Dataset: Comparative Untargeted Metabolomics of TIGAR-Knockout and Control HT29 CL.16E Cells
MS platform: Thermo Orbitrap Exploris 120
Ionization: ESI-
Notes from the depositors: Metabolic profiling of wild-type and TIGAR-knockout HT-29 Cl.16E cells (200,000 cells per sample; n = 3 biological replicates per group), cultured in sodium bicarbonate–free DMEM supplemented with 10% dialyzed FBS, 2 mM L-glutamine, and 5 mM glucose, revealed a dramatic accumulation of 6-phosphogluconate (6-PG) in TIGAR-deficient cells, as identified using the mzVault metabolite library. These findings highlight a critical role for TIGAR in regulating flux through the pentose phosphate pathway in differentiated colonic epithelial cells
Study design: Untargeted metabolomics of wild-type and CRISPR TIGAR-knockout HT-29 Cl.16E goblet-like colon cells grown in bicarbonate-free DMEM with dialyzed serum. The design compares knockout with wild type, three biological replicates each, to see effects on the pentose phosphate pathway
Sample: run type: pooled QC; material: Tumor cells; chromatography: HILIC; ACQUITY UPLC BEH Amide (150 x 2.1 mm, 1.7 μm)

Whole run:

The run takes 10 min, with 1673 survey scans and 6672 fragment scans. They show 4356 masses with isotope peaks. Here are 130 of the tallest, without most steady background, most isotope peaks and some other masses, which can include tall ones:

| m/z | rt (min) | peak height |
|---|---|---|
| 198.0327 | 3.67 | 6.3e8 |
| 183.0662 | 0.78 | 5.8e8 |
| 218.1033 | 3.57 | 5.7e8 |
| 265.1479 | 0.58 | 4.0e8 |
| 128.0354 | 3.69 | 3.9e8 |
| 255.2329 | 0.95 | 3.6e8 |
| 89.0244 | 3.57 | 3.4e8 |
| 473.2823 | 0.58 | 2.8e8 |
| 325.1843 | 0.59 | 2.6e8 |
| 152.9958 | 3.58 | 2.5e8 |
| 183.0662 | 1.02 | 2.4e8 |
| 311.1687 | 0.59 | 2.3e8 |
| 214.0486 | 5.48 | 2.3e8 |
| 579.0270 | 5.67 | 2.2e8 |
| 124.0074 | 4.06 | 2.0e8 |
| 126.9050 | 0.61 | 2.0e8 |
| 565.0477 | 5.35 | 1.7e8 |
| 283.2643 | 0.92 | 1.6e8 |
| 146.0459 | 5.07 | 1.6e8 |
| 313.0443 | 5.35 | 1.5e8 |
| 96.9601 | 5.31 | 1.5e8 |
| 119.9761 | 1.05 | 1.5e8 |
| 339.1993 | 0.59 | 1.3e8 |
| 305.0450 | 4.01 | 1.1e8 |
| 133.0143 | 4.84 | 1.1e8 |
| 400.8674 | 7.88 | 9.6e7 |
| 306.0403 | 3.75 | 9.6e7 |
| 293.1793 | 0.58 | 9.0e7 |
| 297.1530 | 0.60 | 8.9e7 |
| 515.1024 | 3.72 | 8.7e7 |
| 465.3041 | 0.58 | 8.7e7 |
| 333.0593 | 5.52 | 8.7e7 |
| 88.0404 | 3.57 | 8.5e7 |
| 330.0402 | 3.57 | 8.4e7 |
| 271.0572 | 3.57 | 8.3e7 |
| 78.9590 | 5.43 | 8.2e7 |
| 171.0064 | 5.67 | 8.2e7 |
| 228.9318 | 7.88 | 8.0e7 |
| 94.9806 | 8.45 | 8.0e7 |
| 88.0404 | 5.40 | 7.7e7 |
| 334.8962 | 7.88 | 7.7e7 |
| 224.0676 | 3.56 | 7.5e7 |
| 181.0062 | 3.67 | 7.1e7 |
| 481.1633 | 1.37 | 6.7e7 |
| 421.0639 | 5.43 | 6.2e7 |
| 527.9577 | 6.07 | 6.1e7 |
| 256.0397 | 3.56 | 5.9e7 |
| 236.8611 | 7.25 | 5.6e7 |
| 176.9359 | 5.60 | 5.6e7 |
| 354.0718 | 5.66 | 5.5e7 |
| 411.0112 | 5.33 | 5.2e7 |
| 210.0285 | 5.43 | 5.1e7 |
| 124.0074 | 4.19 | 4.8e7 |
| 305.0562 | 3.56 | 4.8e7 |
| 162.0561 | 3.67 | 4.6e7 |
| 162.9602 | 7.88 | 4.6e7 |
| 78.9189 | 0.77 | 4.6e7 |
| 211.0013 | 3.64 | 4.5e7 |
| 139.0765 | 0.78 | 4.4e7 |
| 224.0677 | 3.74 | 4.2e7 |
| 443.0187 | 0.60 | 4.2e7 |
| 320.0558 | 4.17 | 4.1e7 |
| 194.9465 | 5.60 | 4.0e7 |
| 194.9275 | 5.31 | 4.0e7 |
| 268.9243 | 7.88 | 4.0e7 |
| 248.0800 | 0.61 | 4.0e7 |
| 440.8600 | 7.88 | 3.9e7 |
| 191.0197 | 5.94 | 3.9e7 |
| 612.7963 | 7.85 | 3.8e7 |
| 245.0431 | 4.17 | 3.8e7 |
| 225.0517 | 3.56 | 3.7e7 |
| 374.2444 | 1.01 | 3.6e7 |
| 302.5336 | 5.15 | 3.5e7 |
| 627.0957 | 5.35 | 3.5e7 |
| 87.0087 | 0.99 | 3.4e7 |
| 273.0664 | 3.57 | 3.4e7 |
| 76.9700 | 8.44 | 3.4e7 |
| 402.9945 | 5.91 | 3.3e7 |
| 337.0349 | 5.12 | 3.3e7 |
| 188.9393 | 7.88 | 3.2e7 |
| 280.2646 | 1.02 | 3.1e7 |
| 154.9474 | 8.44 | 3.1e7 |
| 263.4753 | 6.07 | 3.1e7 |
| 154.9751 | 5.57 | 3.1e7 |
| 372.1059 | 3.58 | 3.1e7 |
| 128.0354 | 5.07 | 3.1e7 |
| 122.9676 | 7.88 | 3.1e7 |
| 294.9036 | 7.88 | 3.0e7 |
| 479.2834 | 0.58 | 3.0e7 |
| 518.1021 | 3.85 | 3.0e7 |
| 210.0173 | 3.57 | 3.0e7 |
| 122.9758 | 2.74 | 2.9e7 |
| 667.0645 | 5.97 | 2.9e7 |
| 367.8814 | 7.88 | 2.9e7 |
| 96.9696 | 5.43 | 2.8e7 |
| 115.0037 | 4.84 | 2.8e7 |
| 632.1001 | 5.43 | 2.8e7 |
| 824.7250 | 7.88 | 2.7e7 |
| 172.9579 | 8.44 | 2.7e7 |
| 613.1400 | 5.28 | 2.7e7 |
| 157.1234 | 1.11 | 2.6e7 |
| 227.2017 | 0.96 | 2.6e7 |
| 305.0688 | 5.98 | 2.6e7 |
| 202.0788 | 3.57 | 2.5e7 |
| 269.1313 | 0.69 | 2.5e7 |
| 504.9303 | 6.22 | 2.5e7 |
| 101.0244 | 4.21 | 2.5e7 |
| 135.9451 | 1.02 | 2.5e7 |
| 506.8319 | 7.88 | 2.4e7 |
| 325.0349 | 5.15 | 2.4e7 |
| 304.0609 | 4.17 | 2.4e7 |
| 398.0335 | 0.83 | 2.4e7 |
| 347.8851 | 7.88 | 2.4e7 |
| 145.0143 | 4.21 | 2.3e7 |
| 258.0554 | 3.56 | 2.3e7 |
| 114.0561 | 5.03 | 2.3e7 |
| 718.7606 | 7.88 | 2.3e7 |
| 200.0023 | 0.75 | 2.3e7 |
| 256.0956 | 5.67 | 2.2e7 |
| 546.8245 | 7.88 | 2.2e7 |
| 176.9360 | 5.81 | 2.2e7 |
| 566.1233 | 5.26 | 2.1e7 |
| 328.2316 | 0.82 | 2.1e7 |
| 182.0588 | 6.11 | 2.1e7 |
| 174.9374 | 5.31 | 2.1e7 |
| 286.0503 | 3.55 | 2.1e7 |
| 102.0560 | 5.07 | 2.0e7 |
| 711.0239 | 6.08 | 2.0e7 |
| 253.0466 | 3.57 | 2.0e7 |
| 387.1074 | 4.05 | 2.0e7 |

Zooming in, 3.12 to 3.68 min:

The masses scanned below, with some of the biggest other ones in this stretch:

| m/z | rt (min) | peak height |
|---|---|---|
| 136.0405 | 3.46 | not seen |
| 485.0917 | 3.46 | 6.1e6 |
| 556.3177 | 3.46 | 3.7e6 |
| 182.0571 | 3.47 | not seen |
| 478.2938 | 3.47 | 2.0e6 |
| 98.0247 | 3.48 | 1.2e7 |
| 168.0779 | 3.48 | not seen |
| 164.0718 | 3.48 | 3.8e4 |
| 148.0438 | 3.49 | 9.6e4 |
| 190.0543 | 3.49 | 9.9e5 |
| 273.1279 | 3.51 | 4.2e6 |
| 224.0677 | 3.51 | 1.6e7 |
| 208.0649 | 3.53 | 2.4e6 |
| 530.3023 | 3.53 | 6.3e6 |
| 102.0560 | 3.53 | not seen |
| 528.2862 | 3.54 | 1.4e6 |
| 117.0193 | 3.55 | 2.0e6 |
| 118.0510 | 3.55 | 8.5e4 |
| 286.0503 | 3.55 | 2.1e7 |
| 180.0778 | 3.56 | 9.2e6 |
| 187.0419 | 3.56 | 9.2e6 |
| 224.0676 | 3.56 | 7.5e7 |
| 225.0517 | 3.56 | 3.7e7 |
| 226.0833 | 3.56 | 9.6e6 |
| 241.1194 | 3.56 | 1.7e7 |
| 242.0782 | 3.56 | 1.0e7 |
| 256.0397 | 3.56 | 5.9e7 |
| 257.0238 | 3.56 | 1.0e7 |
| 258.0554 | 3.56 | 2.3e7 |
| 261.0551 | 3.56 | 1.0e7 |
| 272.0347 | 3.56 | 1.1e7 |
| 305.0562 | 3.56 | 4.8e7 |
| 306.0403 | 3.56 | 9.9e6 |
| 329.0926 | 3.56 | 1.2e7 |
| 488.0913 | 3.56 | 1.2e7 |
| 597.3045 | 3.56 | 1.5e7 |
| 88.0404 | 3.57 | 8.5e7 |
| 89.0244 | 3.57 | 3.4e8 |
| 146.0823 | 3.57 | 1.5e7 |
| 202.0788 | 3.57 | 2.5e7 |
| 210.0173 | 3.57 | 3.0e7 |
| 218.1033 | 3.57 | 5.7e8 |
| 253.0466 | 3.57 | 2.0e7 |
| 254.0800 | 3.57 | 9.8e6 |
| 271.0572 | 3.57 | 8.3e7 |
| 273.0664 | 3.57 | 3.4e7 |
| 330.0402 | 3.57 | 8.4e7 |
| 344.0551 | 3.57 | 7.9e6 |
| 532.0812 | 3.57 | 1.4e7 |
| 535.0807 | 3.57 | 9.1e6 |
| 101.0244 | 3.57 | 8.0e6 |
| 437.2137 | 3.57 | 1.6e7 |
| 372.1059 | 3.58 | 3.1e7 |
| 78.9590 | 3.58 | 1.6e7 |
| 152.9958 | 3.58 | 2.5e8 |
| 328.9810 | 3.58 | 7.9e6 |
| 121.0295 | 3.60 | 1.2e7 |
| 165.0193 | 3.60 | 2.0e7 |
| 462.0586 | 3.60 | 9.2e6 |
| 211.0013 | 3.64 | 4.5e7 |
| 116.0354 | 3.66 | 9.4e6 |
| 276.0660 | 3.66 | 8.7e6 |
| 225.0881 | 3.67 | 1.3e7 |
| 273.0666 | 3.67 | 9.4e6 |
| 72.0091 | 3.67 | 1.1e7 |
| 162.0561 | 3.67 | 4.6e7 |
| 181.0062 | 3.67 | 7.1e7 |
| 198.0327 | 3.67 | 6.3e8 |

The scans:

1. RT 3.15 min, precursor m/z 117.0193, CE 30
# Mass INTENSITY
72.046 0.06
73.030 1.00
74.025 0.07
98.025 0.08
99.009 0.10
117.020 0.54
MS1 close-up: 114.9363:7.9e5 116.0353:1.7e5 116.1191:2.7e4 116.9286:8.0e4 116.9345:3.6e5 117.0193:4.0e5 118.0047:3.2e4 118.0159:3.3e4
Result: The ion is C4H5O4-.
Fragment ions: 117.020 = C4H5O4- (precursor); 99.009 = C4H3O3- (H2O lost); 73.030 = C3H5O2- (CO2 lost)

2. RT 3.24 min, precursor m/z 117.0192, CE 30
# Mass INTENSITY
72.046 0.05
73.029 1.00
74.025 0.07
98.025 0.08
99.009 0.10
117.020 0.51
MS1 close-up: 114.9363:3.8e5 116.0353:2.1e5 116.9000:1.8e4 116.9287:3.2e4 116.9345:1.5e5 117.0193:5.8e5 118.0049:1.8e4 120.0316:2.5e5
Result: The ion is C4H5O4-.
Fragment ions: 117.020 = C4H5O4- (precursor); 99.009 = C4H3O3- (H2O lost); 73.029 = C3H5O2- (CO2 lost)

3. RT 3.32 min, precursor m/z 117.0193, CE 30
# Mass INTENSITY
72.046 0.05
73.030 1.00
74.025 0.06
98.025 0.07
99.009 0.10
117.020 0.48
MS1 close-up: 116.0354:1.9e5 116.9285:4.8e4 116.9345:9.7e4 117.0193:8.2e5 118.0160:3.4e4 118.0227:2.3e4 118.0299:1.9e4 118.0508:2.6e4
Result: The ion is C4H5O4-.
Fragment ions: 117.020 = C4H5O4- (precursor); 99.009 = C4H3O3- (H2O lost); 73.030 = C3H5O2- (CO2 lost)

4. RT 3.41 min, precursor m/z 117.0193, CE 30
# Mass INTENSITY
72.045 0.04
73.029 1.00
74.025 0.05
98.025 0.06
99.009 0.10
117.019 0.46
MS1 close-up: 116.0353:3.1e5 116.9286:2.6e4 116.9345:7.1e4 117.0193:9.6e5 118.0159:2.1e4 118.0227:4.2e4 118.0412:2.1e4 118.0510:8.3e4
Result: The ion is C4H5O4-.
Fragment ions: 117.019 = C4H5O4- (precursor); 99.009 = C4H3O3- (H2O lost); 73.029 = C3H5O2- (CO2 lost)

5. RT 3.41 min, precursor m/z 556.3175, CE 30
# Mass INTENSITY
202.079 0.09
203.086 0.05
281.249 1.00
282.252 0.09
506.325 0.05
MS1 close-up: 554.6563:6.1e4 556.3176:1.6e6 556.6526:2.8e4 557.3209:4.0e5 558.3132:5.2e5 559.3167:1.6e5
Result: Lipid LPC 18:1 (C26H52NO7P, [M+Cl]-); chains and positions are not fixed.
Fragment ions: 281.249 = C18H33O2-

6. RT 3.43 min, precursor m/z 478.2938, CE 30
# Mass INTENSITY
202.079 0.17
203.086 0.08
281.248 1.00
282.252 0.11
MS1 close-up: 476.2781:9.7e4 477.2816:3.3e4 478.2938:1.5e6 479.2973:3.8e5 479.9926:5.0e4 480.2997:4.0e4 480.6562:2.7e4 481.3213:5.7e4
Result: lysophosphatidylethanolamine; LPE 18:1; C23H46NO7P; [M-H]-.
Fragment ions: 281.248 = C18H33O2-

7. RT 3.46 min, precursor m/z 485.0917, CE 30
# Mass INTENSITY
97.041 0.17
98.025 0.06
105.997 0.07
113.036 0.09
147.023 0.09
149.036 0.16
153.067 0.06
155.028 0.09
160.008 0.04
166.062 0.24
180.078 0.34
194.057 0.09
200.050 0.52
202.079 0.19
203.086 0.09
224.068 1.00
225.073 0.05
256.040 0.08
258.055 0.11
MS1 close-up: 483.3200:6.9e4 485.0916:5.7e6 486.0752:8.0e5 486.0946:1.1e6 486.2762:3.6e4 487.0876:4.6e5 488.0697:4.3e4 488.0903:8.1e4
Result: Probably not a sample metabolite as such: magnesium adduct ion, MgC17H22N4O9Cl-.

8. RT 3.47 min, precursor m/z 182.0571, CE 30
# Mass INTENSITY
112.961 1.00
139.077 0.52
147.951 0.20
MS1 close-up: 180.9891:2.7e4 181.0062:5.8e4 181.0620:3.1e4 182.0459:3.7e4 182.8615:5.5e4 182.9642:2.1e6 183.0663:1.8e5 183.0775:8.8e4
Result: Tentative composition C7H8N3O3-. Another ion of the same compound would help confirm this. Much of the strong signal is not assigned to this ion.

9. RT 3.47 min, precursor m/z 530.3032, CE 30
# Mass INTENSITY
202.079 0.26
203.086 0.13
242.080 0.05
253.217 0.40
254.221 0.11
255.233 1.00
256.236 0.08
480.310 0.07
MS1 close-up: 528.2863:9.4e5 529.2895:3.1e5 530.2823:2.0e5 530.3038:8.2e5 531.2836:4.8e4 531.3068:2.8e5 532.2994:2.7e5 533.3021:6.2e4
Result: Likely the lipid LPC 16:0 (C24H50NO7P, [M+Cl]-).
Fragment ions: 255.233 = C16H31O2-; 253.217 = C16H29O2-

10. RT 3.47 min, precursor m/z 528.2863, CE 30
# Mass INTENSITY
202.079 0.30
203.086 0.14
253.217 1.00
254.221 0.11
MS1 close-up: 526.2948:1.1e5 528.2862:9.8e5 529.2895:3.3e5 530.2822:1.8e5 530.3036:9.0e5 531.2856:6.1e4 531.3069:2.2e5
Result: Tentatively the lipid LPC 16:1 (C24H48NO7P, [M+Cl]-).
Fragment ions: 253.217 = C16H29O2-

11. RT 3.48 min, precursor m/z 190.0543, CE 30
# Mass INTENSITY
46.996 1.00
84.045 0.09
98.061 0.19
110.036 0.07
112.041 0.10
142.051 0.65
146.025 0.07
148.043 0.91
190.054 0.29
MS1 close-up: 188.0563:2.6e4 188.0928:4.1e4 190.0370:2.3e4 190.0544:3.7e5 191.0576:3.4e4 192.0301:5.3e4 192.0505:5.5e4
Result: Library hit: N-acetyl-dl-methionine; C7H13NO3S; [M-H]-; CSCCC(N=C(C)O)C(=O)O. Belongs to Organic acids and derivatives / Carboxylic acids and derivatives.
Fragment ions: 190.054 = C7H12NO3S- (precursor); 148.043 = C5H10NO2S- (C2H2O lost); 142.051 = C6H8NO3- (CH4S lost); 112.041 = C5H6NO2- (C2H6OS lost); 98.061 = C5H8NO- (C2H4O2S lost); 84.045 = C4H6NO-; 46.996 = CH3S-

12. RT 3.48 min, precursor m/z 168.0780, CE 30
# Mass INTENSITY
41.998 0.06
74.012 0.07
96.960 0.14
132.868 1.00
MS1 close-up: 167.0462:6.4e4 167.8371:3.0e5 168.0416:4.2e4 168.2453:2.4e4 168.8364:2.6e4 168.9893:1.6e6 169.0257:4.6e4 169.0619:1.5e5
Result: C7H10N3O2-; most likely C7H11N3O2 as [M-H]-. No structure assigned. Much of the strong signal is not assigned to this ion.

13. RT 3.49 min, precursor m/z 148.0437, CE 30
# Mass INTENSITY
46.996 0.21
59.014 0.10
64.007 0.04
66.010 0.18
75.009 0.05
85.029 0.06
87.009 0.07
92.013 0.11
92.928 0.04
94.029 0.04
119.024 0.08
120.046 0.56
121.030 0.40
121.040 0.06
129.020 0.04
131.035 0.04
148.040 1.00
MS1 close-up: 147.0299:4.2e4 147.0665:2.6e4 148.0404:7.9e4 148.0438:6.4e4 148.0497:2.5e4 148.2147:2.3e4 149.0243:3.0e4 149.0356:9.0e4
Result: Comes out with scan 11, whose fragments include this mass, so it may be a piece formed before the scan. Without that clue: Fragments with one fitting formula: 85.029 C4H5O2-, 59.014 C2H3O2-. The spectrum may be mixed.

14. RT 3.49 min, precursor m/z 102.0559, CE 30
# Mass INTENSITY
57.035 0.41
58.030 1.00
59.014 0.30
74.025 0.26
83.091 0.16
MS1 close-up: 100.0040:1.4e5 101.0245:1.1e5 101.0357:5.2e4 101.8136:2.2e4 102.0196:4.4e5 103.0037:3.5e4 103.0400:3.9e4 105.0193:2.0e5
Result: C4H8NO2-; most likely C4H9NO2 as [M-H]-. No structure assigned.
Fragment ions: 74.025 = C2H4NO2- (C2H4 lost); 59.014 = C2H3O2- (C2H5N lost); 58.030 = C2H4NO- (C2H4O lost); 57.035 = C3H5O- (CH3NO lost)

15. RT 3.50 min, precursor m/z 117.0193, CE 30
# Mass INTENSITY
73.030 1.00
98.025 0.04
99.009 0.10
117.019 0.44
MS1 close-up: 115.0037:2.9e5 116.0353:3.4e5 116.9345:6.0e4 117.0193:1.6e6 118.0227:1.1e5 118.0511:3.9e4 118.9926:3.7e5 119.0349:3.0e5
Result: The ion is C4H5O4-.
Fragment ions: 117.019 = C4H5O4- (precursor); 99.009 = C4H3O3- (H2O lost); 73.030 = C3H5O2- (CO2 lost)

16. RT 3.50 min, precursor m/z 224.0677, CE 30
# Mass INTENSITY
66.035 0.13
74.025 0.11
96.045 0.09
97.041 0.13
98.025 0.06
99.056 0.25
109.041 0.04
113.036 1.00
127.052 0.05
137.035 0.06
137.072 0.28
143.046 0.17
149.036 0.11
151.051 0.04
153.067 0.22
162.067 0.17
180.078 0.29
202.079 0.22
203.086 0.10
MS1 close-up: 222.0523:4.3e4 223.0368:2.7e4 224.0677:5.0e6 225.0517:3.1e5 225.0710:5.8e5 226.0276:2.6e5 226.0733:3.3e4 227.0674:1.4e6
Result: C9H10N3O4-; most likely C9H11N3O4 as [M-H]-. No structure assigned. Likely class: Carboxylic acids and derivatives.
Fragment ions: 180.078 = C8H10N3O2- (CO2 lost); 162.067 = C8H8N3O- (CH2O3 lost); 153.067 = C7H9N2O2- (C2HNO2 lost); 151.051 = C7H7N2O2- (C2H3NO2 lost); 149.036 = C7H5N2O2- (C2H5NO2 lost); 143.046 = C5H7N2O3- (C4H3NO lost); 137.072 = C7H9N2O- (C2HNO3 lost); 137.035 = C6H5N2O2- (C3H5NO2 lost); 127.052 = C5H7N2O2- (C4H3NO2 lost); 113.036 = C4H5N2O2-; 109.041 = C5H5N2O-; 99.056 = C4H7N2O-; 98.025 = C4H4NO2-; 97.041 = C4H5N2O-; 96.045 = C5H6NO-; 74.025 = C2H4NO2-; 66.035 = C4H4N-

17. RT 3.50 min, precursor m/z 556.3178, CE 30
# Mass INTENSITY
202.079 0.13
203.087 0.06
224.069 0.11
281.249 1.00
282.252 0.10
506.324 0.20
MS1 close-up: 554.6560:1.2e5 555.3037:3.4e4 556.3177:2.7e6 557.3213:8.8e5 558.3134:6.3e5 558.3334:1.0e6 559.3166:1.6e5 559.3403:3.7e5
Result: Tentatively the lipid LPC 18:1 (C26H52NO7P, [M+Cl]-).
Fragment ions: 281.249 = C18H33O2-

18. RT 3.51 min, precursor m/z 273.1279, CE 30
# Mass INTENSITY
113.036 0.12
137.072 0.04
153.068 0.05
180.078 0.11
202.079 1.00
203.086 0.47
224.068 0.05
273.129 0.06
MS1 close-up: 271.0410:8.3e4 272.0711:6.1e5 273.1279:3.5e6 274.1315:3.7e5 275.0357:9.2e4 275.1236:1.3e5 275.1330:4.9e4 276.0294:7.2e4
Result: Fragments with one fitting formula: 113.036 C4H5N2O2-. Ranked ion formulas (unconfirmed): C20H17O- 0.50.

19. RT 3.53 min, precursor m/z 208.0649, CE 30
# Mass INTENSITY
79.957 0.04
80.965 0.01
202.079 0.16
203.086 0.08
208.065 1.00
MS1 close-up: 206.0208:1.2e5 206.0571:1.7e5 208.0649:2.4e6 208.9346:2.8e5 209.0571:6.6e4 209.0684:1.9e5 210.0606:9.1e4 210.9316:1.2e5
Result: The ion is C7H14NO4S-.

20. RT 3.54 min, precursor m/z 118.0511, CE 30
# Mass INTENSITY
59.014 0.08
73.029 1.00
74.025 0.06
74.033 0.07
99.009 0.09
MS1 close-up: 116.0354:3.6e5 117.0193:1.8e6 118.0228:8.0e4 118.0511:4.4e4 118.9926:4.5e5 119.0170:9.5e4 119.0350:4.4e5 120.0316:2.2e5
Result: C4H8NO3-; most likely C4H9NO3 as [M-H]-. No structure assigned. The spectrum may be mixed.
Ranked candidates for C4H9NO3 [M-H]-: 3-amino-3-hydroxy-2-methylpropanoic acid, CC(C(=O)O)C(N)O 0.09; threonine, CC(O)C(N)C(=O)O 0.05; other 0.86
Fragment ions: 74.025 = C2H4NO2- (C2H4O lost); 73.029 = C3H5O2- (CH3NO lost); 59.014 = C2H3O2- (C2H5NO lost)

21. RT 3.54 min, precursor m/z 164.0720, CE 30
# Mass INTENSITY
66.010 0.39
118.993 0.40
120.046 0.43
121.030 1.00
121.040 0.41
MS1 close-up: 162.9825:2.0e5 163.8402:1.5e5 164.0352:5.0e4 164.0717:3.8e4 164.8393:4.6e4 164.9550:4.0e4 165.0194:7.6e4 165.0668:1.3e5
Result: C9H10NO2-; most likely C9H11NO2 as [M-H]-. No structure assigned. The spectrum may be mixed.
Ranked candidates for C9H11NO2 [M-H]-: N-(2-Hydroxyethyl)benzamide, O=C(NCCO)c1ccccc1 0.13; 2-aminoethyl benzoate, NCCOC(=O)c1ccccc1 0.08; other 0.79
Fragment ions: 121.030 = C7H5O2- (C2H5N lost); 120.046 = C7H6NO- (C2H4O lost)

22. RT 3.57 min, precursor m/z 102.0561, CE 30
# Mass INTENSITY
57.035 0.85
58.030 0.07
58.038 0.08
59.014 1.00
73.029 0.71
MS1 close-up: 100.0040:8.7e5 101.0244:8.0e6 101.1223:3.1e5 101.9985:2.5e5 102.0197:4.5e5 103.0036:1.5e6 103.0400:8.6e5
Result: The ion is C4H8NO2-. May be an in-source fragment.
Fragment ions: 73.029 = C3H5O2- (CH3N lost); 59.014 = C2H3O2- (C2H5N lost); 58.030 = C2H4NO- (C2H4O lost); 57.035 = C3H5O- (CH3NO lost)

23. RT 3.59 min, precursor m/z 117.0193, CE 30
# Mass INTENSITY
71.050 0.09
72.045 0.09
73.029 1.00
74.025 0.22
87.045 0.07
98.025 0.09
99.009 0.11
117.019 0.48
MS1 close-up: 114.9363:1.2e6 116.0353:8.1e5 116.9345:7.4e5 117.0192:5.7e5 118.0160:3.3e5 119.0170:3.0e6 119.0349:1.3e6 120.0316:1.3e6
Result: The ion is C4H5O4-. This scan alone may not settle the call. The spectrum may be mixed.
Fragment ions: 117.019 = C4H5O4- (precursor); 99.009 = C4H3O3- (H2O lost); 73.029 = C3H5O2- (CO2 lost)

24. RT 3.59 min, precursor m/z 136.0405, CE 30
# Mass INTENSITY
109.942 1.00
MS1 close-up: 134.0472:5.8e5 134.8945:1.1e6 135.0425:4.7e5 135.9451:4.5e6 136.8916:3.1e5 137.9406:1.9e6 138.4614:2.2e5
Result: Tentative composition C7H6NO2-. Another ion of the same compound would help confirm this.

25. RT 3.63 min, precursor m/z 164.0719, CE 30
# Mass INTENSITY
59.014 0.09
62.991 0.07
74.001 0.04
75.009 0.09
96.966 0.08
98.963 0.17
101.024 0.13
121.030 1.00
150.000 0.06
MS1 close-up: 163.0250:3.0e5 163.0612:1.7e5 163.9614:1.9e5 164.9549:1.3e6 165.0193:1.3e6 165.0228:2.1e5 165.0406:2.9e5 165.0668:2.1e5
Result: C9H10NO2-; most likely C9H11NO2 as [M-H]-. No structure assigned.
Fragment ions: 121.030 = C7H5O2- (C2H5N lost); 59.014 = C2H3O2-

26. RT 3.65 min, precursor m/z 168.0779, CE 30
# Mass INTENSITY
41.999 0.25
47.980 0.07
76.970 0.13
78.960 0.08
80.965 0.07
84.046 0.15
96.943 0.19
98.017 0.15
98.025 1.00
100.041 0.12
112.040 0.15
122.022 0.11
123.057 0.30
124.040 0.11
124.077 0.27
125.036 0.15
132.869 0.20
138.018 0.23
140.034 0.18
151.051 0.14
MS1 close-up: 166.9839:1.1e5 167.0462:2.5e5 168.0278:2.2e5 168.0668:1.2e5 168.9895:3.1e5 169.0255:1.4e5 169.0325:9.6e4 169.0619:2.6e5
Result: C7H10N3O2-; most likely C7H11N3O2 as [M-H]-. No structure assigned.
Fragment ions: 151.051 = C7H7N2O2- (NH3 lost); 125.036 = C5H5N2O2- (C2H5N lost); 124.040 = C6H6NO2- (CH4N2 lost); 123.057 = C6H7N2O- (CH3NO lost); 112.040 = C5H6NO2- (C2H4N2 lost); 100.041 = C4H6NO2- (C3H4N2 lost); 98.025 = C4H4NO2- (C3H6N2 lost); 84.046 = C4H6NO- (C3H4N2O lost); 41.999 = CNO-

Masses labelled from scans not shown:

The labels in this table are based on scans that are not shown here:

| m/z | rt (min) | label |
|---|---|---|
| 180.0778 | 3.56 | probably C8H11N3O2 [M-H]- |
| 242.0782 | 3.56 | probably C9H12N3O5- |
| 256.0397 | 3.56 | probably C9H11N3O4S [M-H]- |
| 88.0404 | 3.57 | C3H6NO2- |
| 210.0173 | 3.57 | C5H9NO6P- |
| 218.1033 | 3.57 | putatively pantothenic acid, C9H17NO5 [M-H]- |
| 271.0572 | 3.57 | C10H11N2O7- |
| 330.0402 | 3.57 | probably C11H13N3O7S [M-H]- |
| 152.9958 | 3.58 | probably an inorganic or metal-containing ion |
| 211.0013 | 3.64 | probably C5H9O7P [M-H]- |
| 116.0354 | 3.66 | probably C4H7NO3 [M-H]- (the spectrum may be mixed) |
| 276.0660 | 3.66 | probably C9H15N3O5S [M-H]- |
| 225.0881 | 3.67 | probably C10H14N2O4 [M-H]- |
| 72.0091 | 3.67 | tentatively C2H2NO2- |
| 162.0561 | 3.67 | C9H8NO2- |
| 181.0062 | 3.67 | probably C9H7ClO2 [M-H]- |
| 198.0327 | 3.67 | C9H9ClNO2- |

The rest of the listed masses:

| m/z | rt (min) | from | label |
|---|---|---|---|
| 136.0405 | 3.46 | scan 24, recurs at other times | tentatively C7H6NO2- (not in the survey scan, so doubtful) (perhaps background, or a peak's tail) |
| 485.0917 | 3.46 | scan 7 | probably a magnesium adduct ion |
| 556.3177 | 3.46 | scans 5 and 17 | LPC 18:1, C26H52NO7P [M+Cl]- |
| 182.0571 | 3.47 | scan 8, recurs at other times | tentatively C7H8N3O3- (the spectrum may be mixed) (not in the survey scan, so doubtful) (perhaps background, or a peak's tail) |
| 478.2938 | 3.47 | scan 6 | LPE 18:1, C23H46NO7P [M-H]- |
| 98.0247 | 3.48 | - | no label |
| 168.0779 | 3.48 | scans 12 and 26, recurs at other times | probably C7H11N3O2 [M-H]- (the spectrum may be mixed) (not in the survey scan, so doubtful) (perhaps background, or a peak's tail) |
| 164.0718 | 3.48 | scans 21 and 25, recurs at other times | probably C9H11NO2 [M-H]- (the spectrum may be mixed) (perhaps background, or a peak's tail) |
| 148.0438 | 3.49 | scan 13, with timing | probably an in-source fragment of the molecule that gives 190.0543 (putatively N-acetyl-dl-methionine) |
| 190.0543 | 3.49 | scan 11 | putatively N-acetyl-dl-methionine, C7H13NO3S [M-H]- |
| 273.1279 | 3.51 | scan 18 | no label |
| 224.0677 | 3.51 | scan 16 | probably C9H11N3O4 [M-H]- |
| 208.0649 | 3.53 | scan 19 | probably C7H14NO4S- |
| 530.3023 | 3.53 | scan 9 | likely LPC 16:0, C24H50NO7P [M+Cl]- |
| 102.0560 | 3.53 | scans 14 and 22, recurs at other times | probably C4H9NO2 [M-H]- (not in the survey scan, so doubtful) (perhaps background, or a peak's tail) |
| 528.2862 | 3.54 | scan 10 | tentatively LPC 16:1, C24H48NO7P [M+Cl]- |
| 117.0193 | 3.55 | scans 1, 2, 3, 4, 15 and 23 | C4H5O4- |
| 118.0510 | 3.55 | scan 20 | probably C4H9NO3 [M-H]- (the spectrum may be mixed) |
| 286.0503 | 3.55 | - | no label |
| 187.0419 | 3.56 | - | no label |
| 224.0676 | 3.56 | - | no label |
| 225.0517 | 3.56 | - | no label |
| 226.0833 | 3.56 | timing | probably [M+HCOO]- of the molecule that gives 180.0778 (C8H11N3O2) |
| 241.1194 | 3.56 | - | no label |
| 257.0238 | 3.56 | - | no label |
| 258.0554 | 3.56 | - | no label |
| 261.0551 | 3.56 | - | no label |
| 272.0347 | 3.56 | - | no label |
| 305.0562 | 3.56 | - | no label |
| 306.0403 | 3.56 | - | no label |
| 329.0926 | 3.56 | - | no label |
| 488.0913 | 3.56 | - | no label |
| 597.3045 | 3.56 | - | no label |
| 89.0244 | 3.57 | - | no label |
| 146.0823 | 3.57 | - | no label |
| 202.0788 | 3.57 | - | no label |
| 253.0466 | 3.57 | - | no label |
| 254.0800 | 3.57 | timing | probably [M+Cl]- of the molecule that gives 218.1033 (putatively pantothenic acid) |
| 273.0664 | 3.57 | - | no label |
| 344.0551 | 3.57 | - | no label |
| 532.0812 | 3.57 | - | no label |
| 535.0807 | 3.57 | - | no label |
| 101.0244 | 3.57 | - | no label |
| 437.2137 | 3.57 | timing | probably [2M-H]- of the molecule that gives 218.1033 (putatively pantothenic acid) |
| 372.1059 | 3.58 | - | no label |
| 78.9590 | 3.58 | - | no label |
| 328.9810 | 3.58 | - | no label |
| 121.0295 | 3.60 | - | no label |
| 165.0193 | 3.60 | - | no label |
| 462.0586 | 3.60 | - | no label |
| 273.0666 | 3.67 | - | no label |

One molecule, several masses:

- At 3.49 min, 2 masses probably come from one molecule, putatively N-acetyl-dl-methionine (C7H13NO3S): 190.0543 [M-H]- and 148.0438 fragment.
- At 3.56 min, 2 masses probably come from one molecule, C8H11N3O2: 180.0778 [M-H]- and 226.0833 [M+HCOO]-.
- At 3.57 min, 3 masses probably come from one molecule, putatively pantothenic acid (C9H17NO5): 218.1033 [M-H]-, 254.0800 [M+Cl]- and 437.2137 [2M-H]-.